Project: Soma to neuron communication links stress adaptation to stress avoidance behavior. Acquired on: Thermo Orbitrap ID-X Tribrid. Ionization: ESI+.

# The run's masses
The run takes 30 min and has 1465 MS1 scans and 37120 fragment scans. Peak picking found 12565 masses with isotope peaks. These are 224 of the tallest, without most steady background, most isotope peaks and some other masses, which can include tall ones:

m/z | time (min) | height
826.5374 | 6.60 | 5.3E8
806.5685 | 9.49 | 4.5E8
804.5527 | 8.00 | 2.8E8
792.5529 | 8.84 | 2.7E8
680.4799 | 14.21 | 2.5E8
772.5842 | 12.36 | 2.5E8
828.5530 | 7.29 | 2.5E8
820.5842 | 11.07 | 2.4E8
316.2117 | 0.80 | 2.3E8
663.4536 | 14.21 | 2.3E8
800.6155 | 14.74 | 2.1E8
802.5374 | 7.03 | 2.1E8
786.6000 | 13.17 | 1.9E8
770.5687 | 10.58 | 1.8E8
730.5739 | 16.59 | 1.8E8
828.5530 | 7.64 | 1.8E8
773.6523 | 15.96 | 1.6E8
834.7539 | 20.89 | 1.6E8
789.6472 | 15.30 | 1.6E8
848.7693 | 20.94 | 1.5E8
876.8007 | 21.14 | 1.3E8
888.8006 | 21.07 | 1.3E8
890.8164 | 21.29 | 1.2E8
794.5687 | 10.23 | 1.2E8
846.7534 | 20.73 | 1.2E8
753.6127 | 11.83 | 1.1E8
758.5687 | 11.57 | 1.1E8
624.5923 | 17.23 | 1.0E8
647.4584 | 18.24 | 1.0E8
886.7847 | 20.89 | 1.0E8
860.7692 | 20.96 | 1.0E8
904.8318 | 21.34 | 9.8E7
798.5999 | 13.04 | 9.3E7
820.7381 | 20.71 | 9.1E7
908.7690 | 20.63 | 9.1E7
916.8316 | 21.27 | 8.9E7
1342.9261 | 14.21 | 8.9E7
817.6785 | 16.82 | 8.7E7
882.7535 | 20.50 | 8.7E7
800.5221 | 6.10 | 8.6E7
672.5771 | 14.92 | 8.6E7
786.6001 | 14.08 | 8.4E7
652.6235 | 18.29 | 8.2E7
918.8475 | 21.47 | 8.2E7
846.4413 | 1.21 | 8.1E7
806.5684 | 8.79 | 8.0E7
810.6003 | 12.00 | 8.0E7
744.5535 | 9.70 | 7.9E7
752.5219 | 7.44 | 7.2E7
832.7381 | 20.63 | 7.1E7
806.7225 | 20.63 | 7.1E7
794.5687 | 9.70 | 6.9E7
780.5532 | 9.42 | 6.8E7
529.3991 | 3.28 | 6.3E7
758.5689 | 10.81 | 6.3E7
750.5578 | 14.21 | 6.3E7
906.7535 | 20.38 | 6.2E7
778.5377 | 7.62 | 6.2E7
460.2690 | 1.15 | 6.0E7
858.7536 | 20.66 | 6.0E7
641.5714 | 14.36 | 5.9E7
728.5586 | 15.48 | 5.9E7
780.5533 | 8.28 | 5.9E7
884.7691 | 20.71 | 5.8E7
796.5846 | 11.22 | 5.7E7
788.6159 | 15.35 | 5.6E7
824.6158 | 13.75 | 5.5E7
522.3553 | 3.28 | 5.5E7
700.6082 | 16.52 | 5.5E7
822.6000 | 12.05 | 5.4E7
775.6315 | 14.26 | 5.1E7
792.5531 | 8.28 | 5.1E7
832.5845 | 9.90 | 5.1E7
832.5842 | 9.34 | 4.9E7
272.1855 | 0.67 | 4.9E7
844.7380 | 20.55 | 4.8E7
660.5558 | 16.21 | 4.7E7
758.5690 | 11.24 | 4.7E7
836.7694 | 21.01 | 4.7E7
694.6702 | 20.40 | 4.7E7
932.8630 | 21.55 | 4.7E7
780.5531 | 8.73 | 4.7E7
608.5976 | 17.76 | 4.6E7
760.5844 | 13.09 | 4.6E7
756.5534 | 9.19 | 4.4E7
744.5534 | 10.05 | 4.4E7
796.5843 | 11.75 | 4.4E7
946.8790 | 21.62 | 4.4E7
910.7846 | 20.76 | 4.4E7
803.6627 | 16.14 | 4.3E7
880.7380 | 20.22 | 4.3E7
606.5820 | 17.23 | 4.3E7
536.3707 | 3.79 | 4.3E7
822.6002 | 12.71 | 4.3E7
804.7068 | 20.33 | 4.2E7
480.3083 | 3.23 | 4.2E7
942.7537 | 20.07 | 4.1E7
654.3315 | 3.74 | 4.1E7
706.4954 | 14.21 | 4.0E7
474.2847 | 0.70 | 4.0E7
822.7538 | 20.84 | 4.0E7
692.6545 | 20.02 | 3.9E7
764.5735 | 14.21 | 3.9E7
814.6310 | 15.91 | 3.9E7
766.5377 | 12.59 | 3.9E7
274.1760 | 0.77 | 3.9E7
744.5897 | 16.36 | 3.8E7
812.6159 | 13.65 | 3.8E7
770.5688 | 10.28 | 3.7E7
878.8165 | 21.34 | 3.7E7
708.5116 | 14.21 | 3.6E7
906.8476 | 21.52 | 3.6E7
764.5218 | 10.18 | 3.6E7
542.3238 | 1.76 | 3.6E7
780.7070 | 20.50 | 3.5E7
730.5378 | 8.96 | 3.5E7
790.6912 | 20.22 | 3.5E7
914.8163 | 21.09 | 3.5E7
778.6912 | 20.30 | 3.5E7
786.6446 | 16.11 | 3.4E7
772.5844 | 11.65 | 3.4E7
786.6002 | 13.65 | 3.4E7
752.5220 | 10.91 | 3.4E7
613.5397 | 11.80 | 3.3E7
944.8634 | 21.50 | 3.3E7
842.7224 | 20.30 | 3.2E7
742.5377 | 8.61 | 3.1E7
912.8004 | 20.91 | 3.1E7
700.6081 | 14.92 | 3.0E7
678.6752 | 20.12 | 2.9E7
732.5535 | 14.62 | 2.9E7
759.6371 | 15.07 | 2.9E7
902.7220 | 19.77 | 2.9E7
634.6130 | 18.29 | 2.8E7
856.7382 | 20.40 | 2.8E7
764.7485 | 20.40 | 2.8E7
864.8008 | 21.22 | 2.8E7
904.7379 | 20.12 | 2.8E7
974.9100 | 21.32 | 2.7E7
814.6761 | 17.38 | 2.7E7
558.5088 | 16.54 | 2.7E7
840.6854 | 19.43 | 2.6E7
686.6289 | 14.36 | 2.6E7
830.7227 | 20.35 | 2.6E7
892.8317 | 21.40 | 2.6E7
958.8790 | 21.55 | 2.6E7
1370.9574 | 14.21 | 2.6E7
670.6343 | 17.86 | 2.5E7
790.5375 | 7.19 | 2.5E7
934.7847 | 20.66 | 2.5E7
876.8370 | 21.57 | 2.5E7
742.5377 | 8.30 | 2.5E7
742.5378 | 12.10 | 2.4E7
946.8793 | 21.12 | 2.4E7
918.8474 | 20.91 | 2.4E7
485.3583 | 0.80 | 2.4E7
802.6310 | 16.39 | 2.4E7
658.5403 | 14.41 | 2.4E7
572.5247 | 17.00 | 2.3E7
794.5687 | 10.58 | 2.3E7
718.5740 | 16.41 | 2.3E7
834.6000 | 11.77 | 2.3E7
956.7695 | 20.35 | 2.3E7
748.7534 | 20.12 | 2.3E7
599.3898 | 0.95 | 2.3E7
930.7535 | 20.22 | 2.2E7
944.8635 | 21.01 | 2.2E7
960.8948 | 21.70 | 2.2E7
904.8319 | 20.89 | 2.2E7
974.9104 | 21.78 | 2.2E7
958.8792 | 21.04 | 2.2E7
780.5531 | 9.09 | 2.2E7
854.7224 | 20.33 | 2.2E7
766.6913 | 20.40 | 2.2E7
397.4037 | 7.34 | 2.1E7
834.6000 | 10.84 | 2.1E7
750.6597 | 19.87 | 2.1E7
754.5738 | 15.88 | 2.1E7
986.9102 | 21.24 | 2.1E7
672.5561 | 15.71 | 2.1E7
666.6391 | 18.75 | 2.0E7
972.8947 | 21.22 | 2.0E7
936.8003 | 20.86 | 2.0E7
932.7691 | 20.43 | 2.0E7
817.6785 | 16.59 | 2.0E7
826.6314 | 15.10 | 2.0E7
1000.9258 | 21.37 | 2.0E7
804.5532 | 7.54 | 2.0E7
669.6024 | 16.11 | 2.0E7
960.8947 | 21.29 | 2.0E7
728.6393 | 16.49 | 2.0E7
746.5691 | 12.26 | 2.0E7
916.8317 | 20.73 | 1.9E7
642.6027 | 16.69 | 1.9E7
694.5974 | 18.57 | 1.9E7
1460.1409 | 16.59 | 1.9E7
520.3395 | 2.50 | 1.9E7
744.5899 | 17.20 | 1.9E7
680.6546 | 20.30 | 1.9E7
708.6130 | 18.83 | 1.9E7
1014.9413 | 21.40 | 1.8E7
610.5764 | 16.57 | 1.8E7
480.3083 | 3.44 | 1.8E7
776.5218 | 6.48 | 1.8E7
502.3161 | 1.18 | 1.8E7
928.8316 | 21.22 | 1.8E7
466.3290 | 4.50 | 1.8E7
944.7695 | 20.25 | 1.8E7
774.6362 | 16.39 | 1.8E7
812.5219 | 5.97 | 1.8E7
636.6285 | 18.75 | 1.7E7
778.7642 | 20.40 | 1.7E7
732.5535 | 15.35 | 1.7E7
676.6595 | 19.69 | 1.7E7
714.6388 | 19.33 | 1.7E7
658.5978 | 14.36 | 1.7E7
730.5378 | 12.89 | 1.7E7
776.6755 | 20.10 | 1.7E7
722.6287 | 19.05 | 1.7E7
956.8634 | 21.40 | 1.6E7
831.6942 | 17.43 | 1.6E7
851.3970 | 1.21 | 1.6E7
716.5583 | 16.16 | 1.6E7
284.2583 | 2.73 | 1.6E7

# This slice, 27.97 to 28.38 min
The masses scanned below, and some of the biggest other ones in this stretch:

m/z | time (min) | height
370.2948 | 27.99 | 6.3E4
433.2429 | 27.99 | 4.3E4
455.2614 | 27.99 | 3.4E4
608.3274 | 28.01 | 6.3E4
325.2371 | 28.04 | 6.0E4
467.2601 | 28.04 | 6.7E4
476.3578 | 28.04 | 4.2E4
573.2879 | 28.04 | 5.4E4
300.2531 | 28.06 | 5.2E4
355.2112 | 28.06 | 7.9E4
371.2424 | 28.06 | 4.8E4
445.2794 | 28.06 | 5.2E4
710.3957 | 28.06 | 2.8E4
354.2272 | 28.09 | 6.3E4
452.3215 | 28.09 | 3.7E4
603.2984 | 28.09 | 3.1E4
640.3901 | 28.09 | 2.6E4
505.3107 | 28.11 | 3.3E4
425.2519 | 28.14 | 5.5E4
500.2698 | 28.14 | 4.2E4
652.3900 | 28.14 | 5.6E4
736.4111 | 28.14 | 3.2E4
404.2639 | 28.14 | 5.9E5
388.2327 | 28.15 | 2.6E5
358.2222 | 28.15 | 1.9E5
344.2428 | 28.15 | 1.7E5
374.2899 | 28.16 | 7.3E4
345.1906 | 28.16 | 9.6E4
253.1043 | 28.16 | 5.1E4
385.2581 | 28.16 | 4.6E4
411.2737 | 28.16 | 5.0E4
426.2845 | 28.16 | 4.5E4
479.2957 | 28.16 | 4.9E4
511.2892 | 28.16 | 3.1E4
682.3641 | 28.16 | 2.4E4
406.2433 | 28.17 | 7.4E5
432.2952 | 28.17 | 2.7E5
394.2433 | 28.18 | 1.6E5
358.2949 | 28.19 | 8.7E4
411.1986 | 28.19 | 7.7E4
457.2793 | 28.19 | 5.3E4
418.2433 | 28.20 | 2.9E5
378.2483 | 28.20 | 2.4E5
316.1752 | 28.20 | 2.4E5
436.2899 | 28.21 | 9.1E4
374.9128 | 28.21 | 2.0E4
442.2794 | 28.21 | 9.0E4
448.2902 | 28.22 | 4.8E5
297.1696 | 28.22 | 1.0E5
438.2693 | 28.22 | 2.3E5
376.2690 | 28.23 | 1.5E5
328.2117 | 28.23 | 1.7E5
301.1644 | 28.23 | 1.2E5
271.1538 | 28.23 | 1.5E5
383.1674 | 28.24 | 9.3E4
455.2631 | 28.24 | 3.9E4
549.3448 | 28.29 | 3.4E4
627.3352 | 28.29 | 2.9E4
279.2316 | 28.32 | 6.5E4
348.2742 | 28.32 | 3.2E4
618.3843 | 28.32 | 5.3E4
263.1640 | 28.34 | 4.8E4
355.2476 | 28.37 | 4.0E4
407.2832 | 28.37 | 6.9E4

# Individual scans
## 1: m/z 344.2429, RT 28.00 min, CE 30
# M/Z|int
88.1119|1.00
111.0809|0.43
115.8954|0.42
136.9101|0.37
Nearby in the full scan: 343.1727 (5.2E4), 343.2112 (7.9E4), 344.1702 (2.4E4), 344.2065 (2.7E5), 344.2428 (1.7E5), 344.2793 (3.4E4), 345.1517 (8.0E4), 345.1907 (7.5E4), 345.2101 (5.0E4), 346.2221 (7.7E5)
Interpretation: Best ion formula, uncertain: C18H34NO5+. (p = 0.79) The spectrum may be mixed.
Fragment ions: 88.1119: C5H14N+; 111.0809: C7H11O+

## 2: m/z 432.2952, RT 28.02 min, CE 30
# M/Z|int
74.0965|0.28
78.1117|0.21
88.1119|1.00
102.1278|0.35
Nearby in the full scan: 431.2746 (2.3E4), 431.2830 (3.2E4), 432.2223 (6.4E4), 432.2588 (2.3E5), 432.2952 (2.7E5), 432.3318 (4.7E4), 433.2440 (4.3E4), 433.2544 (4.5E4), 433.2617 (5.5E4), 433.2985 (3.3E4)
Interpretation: Best ion formula, uncertain: C22H42NO7+. (p = 0.68) The spectrum may be mixed.
Fragment ions: 74.0965: C4H12N+; 88.1119: C5H14N+; 102.1278: C6H16N+

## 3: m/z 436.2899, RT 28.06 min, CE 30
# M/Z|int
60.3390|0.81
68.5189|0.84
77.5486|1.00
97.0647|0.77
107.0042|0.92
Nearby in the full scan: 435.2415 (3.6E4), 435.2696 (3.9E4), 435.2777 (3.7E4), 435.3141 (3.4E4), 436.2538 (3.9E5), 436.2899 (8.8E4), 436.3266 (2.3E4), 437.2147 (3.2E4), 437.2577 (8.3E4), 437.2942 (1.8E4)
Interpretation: Best ion formula, uncertain: C21H42NO8+. Another ion of the same compound would help confirm this. Some main peaks are unassigned, so the spectrum may be mixed. The spectrum may be mixed.

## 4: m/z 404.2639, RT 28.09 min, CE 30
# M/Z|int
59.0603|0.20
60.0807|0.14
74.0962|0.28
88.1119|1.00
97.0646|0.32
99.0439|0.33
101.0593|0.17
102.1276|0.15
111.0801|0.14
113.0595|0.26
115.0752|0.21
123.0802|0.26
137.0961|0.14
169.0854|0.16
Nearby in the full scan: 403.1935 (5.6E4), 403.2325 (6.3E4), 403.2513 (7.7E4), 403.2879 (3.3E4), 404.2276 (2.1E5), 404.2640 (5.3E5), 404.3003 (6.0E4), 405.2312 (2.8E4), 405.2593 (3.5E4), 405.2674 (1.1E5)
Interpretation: Best ion formula, uncertain: C20H38NO7+. A better scan would help confirm this. (p = 0.85).
Fragment ions: 60.0807: C3H10N+; 74.0962: C4H12N+; 88.1119: C5H14N+; 97.0646: C6H9O+; 99.0439: C5H7O2+; 101.0593: C5H9O2+; 102.1276: C6H16N+; 111.0801: C7H11O+; 113.0595: C6H9O2+; 115.0752: C6H11O2+; 123.0802: C8H11O+; 137.0961: C9H13O+; 169.0854: C9H13O3+

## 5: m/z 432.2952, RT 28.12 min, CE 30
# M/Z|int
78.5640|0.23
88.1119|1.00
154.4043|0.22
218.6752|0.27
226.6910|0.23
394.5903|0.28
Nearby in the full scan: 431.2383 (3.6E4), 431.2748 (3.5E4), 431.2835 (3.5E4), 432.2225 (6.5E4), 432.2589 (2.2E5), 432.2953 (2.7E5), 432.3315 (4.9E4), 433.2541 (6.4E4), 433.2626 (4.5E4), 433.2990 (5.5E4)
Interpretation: Best ion formula, uncertain: C22H42NO7+. A better scan would help confirm this. Some main peaks are unassigned, so the spectrum may be mixed. The spectrum may be mixed.

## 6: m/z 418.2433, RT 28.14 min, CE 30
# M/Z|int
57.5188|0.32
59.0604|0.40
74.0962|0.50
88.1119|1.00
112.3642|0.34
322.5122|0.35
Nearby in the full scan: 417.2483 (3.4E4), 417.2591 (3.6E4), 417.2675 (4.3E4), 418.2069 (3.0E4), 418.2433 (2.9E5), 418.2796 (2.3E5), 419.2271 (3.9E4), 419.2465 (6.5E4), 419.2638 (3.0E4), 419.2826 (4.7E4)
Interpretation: Best ion formula, uncertain: C20H36NO8+. Another ion of the same compound would help confirm this. (p = 0.56) The spectrum may be mixed.
Fragment ions: 74.0962: C4H12N+; 88.1119: C5H14N+

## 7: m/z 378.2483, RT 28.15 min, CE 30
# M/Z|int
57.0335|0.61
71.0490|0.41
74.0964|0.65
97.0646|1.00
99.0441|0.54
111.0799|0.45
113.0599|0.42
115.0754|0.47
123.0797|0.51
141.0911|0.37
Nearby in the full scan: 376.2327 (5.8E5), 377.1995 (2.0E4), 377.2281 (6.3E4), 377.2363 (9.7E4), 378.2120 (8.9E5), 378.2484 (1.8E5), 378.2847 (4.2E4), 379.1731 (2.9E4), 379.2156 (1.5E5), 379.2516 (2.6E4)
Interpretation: Best ion formula, uncertain: C18H36NO7+. (p = 0.86) The spectrum may be mixed.
Fragment ions: 57.0335: C3H5O+; 71.0490: C4H7O+; 97.0646: C6H9O+; 99.0441: C5H7O2+; 111.0799: C7H11O+; 113.0599: C6H9O2+; 115.0754: C6H11O2+; 123.0797: C8H11O+; 141.0911: C8H13O2+

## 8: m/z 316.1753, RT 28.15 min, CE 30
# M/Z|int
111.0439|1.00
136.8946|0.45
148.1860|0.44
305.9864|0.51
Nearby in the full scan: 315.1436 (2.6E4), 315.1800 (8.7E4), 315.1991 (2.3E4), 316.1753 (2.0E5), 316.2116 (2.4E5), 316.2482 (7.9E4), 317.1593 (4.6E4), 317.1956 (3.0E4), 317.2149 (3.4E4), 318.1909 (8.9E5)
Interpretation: Best ion formula, uncertain: C15H26NO6+. Some main peaks are unassigned, so the spectrum may be mixed. The spectrum may be mixed.

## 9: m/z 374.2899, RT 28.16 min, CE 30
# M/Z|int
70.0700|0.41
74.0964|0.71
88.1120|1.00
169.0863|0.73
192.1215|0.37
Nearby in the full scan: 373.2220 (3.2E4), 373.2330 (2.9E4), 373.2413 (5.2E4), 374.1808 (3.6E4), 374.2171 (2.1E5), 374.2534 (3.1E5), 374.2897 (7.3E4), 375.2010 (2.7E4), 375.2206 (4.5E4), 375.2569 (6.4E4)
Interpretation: Best ion formula, uncertain: C20H40NO5+. (p = 0.83) The spectrum may be mixed.
Fragment ions: 74.0964: C4H12N+; 88.1120: C5H14N+; 169.0863: C9H13O3+

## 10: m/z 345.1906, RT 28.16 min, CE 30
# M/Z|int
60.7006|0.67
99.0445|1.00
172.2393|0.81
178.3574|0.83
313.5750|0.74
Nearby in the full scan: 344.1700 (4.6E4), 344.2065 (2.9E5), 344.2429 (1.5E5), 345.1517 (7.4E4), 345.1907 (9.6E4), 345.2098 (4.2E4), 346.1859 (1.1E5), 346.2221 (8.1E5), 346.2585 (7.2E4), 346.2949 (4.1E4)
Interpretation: Best ion formula, uncertain: C17H29O7+. Another ion of the same compound would help confirm this. Some main peaks are unassigned, so the spectrum may be mixed. The spectrum may be mixed.

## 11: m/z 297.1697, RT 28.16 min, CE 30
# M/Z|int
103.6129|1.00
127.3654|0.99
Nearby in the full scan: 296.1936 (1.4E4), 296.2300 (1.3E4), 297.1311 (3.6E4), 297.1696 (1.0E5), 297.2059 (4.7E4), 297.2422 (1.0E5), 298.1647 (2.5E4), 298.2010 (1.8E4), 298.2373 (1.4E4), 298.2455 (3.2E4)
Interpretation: Best ion formula, uncertain: C16H25O5+. Another ion of the same compound would help confirm this. Some main peaks are unassigned, so the spectrum may be mixed. The spectrum may be mixed.

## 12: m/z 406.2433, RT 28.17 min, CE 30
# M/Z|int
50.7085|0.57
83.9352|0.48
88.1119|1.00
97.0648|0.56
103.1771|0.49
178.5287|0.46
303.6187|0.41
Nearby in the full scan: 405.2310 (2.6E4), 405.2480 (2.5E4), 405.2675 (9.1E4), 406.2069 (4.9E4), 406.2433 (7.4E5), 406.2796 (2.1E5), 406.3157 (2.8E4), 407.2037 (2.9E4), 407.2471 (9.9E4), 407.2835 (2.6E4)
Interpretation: Best ion formula, uncertain: C19H36NO8+. A better scan would help confirm this. Some main peaks are unassigned, so the spectrum may be mixed.

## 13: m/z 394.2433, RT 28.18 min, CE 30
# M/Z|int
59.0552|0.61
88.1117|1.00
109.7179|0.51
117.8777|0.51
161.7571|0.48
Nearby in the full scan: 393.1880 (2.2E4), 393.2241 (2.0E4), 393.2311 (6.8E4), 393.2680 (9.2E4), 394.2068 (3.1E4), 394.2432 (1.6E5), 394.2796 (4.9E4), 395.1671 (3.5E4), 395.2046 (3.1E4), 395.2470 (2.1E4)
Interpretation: Best ion formula, uncertain: C18H36NO8+. Another ion of the same compound would help confirm this. Some main peaks are unassigned, so the spectrum may be mixed.

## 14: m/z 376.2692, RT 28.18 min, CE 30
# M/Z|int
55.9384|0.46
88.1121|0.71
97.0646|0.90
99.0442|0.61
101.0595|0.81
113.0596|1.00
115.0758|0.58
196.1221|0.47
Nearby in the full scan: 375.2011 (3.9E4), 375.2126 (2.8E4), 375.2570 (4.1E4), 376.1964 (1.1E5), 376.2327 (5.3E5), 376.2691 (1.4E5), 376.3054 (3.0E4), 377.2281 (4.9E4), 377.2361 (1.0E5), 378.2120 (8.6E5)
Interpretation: Best ion formula, uncertain: C19H38NO6+. (p = 0.68) The spectrum may be mixed.
Fragment ions: 88.1121: C5H14N+; 97.0646: C6H9O+; 99.0442: C5H7O2+; 101.0595: C5H9O2+; 113.0596: C6H9O2+; 115.0758: C6H11O2+

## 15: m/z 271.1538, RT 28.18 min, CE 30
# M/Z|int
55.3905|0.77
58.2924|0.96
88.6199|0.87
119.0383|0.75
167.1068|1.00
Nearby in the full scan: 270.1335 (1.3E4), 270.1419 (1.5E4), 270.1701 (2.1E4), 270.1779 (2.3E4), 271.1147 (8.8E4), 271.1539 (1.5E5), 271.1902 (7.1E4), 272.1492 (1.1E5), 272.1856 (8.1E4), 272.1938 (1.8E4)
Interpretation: Best ion formula, uncertain: C14H23O5+. Another ion of the same compound would help confirm this. Some main peaks are unassigned, so the spectrum may be mixed. The spectrum may be mixed.

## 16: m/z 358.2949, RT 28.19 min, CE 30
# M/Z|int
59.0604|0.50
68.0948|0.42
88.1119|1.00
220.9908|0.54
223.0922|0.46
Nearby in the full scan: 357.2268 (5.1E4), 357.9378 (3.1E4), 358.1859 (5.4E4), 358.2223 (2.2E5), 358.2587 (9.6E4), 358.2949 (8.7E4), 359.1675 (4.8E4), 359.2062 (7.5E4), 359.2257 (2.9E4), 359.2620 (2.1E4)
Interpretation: Best ion formula, uncertain: C20H40NO4+. Some main peaks are unassigned, so the spectrum may be mixed. The spectrum may be mixed.

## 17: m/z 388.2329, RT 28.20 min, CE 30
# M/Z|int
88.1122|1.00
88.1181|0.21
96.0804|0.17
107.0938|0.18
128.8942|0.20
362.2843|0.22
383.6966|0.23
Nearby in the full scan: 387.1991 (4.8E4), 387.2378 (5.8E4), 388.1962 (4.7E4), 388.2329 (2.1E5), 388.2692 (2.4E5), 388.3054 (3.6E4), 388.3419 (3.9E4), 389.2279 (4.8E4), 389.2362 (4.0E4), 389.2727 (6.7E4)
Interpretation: Best ion formula, uncertain: C19H34NO7+. A better scan would help confirm this. (p = 0.84) The spectrum may be mixed.
Fragment ions: 88.1122: C5H14N+; 96.0804: C6H10N+

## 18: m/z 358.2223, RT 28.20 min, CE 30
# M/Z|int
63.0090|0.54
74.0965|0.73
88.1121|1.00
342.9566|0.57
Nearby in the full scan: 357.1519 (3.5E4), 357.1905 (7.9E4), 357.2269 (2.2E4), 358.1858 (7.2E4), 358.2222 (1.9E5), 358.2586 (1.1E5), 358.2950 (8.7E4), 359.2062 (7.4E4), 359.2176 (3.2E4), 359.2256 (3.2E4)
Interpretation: Best ion formula, uncertain: C18H32NO6+. (p = 0.52) The spectrum may be mixed.
Fragment ions: 74.0965: C4H12N+; 88.1121: C5H14N+

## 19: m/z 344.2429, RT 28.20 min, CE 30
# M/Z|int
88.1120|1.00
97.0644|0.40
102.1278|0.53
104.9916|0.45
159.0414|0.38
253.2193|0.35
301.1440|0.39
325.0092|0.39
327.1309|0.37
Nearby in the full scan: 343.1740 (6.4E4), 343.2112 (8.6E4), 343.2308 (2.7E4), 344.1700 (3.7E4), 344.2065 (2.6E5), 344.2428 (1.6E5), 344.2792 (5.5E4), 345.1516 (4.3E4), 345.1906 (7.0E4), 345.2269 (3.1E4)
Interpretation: Best ion formula, uncertain: C18H34NO5+. Some main peaks are unassigned, so the spectrum may be mixed. The spectrum may be mixed.

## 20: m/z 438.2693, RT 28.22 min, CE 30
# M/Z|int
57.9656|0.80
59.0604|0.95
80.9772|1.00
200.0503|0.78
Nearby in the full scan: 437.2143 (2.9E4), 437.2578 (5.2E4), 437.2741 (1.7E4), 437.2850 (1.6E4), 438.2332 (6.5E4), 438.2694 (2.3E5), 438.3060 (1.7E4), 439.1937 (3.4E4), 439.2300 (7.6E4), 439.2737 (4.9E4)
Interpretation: Best ion formula, uncertain: C20H40NO9+. Another ion of the same compound would help confirm this. Some main peaks are unassigned, so the spectrum may be mixed.

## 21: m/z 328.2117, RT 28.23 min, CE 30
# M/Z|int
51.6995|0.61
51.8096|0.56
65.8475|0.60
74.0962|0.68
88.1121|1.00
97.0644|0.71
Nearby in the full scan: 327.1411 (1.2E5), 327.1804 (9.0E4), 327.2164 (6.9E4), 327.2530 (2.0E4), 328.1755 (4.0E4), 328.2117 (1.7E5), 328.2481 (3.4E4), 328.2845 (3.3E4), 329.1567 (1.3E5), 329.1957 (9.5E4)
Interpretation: Composition C17H30NO5+; not identified further. (p = 0.95) The spectrum may be mixed.
Fragment ions: 74.0962: C4H12N+; 88.1121: C5H14N+; 97.0644: C6H9O+

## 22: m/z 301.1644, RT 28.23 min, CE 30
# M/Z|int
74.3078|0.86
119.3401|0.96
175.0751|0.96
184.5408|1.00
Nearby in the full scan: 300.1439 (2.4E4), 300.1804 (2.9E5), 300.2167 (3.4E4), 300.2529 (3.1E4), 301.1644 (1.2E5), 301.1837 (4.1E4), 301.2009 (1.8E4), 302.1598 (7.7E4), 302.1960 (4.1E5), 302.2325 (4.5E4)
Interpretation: Composition C15H25O6+; not identified further. Another ion of the same compound would help confirm this. Some main peaks are unassigned, so the spectrum may be mixed.

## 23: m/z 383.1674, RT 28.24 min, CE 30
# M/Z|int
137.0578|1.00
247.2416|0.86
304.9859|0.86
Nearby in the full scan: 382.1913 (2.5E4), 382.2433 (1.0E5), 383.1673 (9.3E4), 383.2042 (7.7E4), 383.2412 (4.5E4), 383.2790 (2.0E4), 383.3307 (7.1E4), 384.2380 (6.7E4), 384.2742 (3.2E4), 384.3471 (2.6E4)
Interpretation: Composition C17H28NaO8+; not identified further. Another ion of the same compound would help confirm this. The spectrum may be mixed.

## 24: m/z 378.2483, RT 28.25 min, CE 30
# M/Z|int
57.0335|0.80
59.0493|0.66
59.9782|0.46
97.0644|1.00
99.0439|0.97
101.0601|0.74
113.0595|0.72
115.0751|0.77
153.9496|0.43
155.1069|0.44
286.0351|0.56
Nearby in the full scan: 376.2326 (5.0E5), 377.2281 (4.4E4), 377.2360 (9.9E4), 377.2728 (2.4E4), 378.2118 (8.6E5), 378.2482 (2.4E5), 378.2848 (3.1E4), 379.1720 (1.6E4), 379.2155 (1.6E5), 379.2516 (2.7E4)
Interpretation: Composition C18H36NO7+; not identified further. (p = 0.90).
Fragment ions: 57.0335: C3H5O+; 59.0493: C3H7O+; 97.0644: C6H9O+; 99.0439: C5H7O2+; 101.0601: C5H9O2+; 113.0595: C6H9O2+; 115.0751: C6H11O2+; 155.1069: C9H15O2+

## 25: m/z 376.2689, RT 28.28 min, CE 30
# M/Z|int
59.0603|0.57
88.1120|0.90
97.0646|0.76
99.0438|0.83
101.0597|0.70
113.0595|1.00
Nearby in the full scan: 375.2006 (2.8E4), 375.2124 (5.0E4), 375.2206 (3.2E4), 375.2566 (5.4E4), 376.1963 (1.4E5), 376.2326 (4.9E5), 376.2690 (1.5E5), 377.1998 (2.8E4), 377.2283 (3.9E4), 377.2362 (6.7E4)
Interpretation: Best ion formula, uncertain: C19H38NO6+. A better scan would help confirm this. (p = 0.90) The spectrum may be mixed.
Fragment ions: 88.1120: C5H14N+; 97.0646: C6H9O+; 99.0438: C5H7O2+; 101.0597: C5H9O2+; 113.0595: C6H9O2+

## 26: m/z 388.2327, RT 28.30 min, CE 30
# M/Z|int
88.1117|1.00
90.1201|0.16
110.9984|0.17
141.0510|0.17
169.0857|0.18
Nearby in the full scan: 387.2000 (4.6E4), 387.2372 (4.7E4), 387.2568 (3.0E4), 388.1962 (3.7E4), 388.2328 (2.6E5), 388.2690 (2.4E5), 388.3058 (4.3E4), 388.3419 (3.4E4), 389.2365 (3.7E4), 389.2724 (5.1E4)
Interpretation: Best ion formula, uncertain: C19H34NO7+. A better scan would help confirm this. (p = 0.83) The spectrum may be mixed.
Fragment ions: 88.1117: C5H14N+; 169.0857: C9H13O3+

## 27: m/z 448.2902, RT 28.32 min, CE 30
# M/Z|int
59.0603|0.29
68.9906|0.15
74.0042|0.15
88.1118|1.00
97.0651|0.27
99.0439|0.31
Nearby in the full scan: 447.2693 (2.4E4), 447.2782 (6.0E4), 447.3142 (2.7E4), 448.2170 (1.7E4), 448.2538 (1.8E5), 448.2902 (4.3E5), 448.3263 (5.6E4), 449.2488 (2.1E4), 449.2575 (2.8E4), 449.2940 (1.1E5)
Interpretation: Best ion formula, uncertain: C22H42NO8+. (p = 0.51).
Fragment ions: 88.1118: C5H14N+; 97.0651: C6H9O+; 99.0439: C5H7O2+

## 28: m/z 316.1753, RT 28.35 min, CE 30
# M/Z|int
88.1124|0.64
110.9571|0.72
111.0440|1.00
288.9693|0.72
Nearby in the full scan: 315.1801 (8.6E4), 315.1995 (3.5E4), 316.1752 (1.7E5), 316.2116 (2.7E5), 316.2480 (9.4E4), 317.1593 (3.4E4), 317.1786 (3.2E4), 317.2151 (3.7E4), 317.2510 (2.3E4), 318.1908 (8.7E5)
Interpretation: Best ion formula, uncertain: C15H26NO6+. (p = 0.53) The spectrum may be mixed.
Fragment ions: 88.1124: C5H14N+; 111.0440: C6H7O2+

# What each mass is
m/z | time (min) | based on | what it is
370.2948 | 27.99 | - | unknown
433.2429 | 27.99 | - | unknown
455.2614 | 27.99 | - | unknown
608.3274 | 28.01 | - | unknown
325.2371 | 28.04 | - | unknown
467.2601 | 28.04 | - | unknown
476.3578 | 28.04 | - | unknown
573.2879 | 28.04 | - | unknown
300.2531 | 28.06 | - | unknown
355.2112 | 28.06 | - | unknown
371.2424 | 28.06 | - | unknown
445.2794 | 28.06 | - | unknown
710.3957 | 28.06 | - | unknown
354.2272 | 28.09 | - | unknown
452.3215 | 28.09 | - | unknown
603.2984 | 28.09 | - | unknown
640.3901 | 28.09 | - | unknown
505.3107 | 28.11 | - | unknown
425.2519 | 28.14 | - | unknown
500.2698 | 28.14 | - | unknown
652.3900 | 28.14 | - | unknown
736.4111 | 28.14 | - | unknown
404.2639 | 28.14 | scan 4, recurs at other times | tentatively C20H38NO7+ (perhaps background, or a peak's tail)
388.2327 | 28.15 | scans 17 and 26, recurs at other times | tentatively C19H34NO7+ (the spectrum may be mixed) (perhaps background, or a peak's tail)
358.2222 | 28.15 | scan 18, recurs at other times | tentatively C18H32NO6+ (the spectrum may be mixed) (perhaps background, or a peak's tail)
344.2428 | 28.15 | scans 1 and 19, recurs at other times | tentatively C18H34NO5+ (the spectrum may be mixed) (perhaps background, or a peak's tail)
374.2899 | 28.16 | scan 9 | tentatively C20H40NO5+ (the spectrum may be mixed)
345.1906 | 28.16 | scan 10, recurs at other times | tentatively C17H29O7+ (the spectrum may be mixed) (perhaps background, or a peak's tail)
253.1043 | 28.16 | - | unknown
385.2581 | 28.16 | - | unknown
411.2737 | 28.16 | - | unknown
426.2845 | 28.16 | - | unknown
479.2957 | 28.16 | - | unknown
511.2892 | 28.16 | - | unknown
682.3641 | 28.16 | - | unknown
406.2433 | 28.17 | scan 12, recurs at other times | tentatively C19H36NO8+ (the spectrum may be mixed) (perhaps background, or a peak's tail)
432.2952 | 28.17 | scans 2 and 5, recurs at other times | tentatively C22H42NO7+ (the spectrum may be mixed) (perhaps background, or a peak's tail)
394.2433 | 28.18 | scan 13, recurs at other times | tentatively C18H36NO8+ (the spectrum may be mixed) (perhaps background, or a peak's tail)
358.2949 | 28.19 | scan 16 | tentatively C20H40NO4+ (the spectrum may be mixed)
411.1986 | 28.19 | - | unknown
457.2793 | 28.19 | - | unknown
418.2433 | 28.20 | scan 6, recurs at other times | tentatively C20H36NO8+ (the spectrum may be mixed) (perhaps background, or a peak's tail)
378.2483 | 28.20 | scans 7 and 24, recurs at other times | tentatively C18H36NO7+ (the spectrum may be mixed) (perhaps background, or a peak's tail)
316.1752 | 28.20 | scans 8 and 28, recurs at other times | tentatively C15H26NO6+ (the spectrum may be mixed) (perhaps background, or a peak's tail)
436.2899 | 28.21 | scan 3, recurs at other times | tentatively C21H42NO8+ (the spectrum may be mixed) (perhaps background, or a peak's tail)
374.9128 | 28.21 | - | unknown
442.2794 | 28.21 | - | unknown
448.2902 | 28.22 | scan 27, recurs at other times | tentatively C22H42NO8+ (perhaps background, or a peak's tail)
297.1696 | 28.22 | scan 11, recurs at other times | tentatively C16H25O5+ (the spectrum may be mixed) (perhaps background, or a peak's tail)
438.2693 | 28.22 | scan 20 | tentatively C20H40NO9+ (the spectrum may be mixed)
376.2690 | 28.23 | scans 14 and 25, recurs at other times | tentatively C19H38NO6+ (the spectrum may be mixed) (perhaps background, or a peak's tail)
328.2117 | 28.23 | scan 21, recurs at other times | C17H30NO5+ (the spectrum may be mixed) (perhaps background, or a peak's tail)
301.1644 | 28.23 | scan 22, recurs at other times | probably C15H25O6+ (the spectrum may be mixed) (perhaps background, or a peak's tail)
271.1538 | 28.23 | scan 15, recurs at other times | tentatively C14H23O5+ (the spectrum may be mixed) (perhaps background, or a peak's tail)
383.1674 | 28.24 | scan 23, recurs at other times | probably C17H28NaO8+ (the spectrum may be mixed) (perhaps background, or a peak's tail)
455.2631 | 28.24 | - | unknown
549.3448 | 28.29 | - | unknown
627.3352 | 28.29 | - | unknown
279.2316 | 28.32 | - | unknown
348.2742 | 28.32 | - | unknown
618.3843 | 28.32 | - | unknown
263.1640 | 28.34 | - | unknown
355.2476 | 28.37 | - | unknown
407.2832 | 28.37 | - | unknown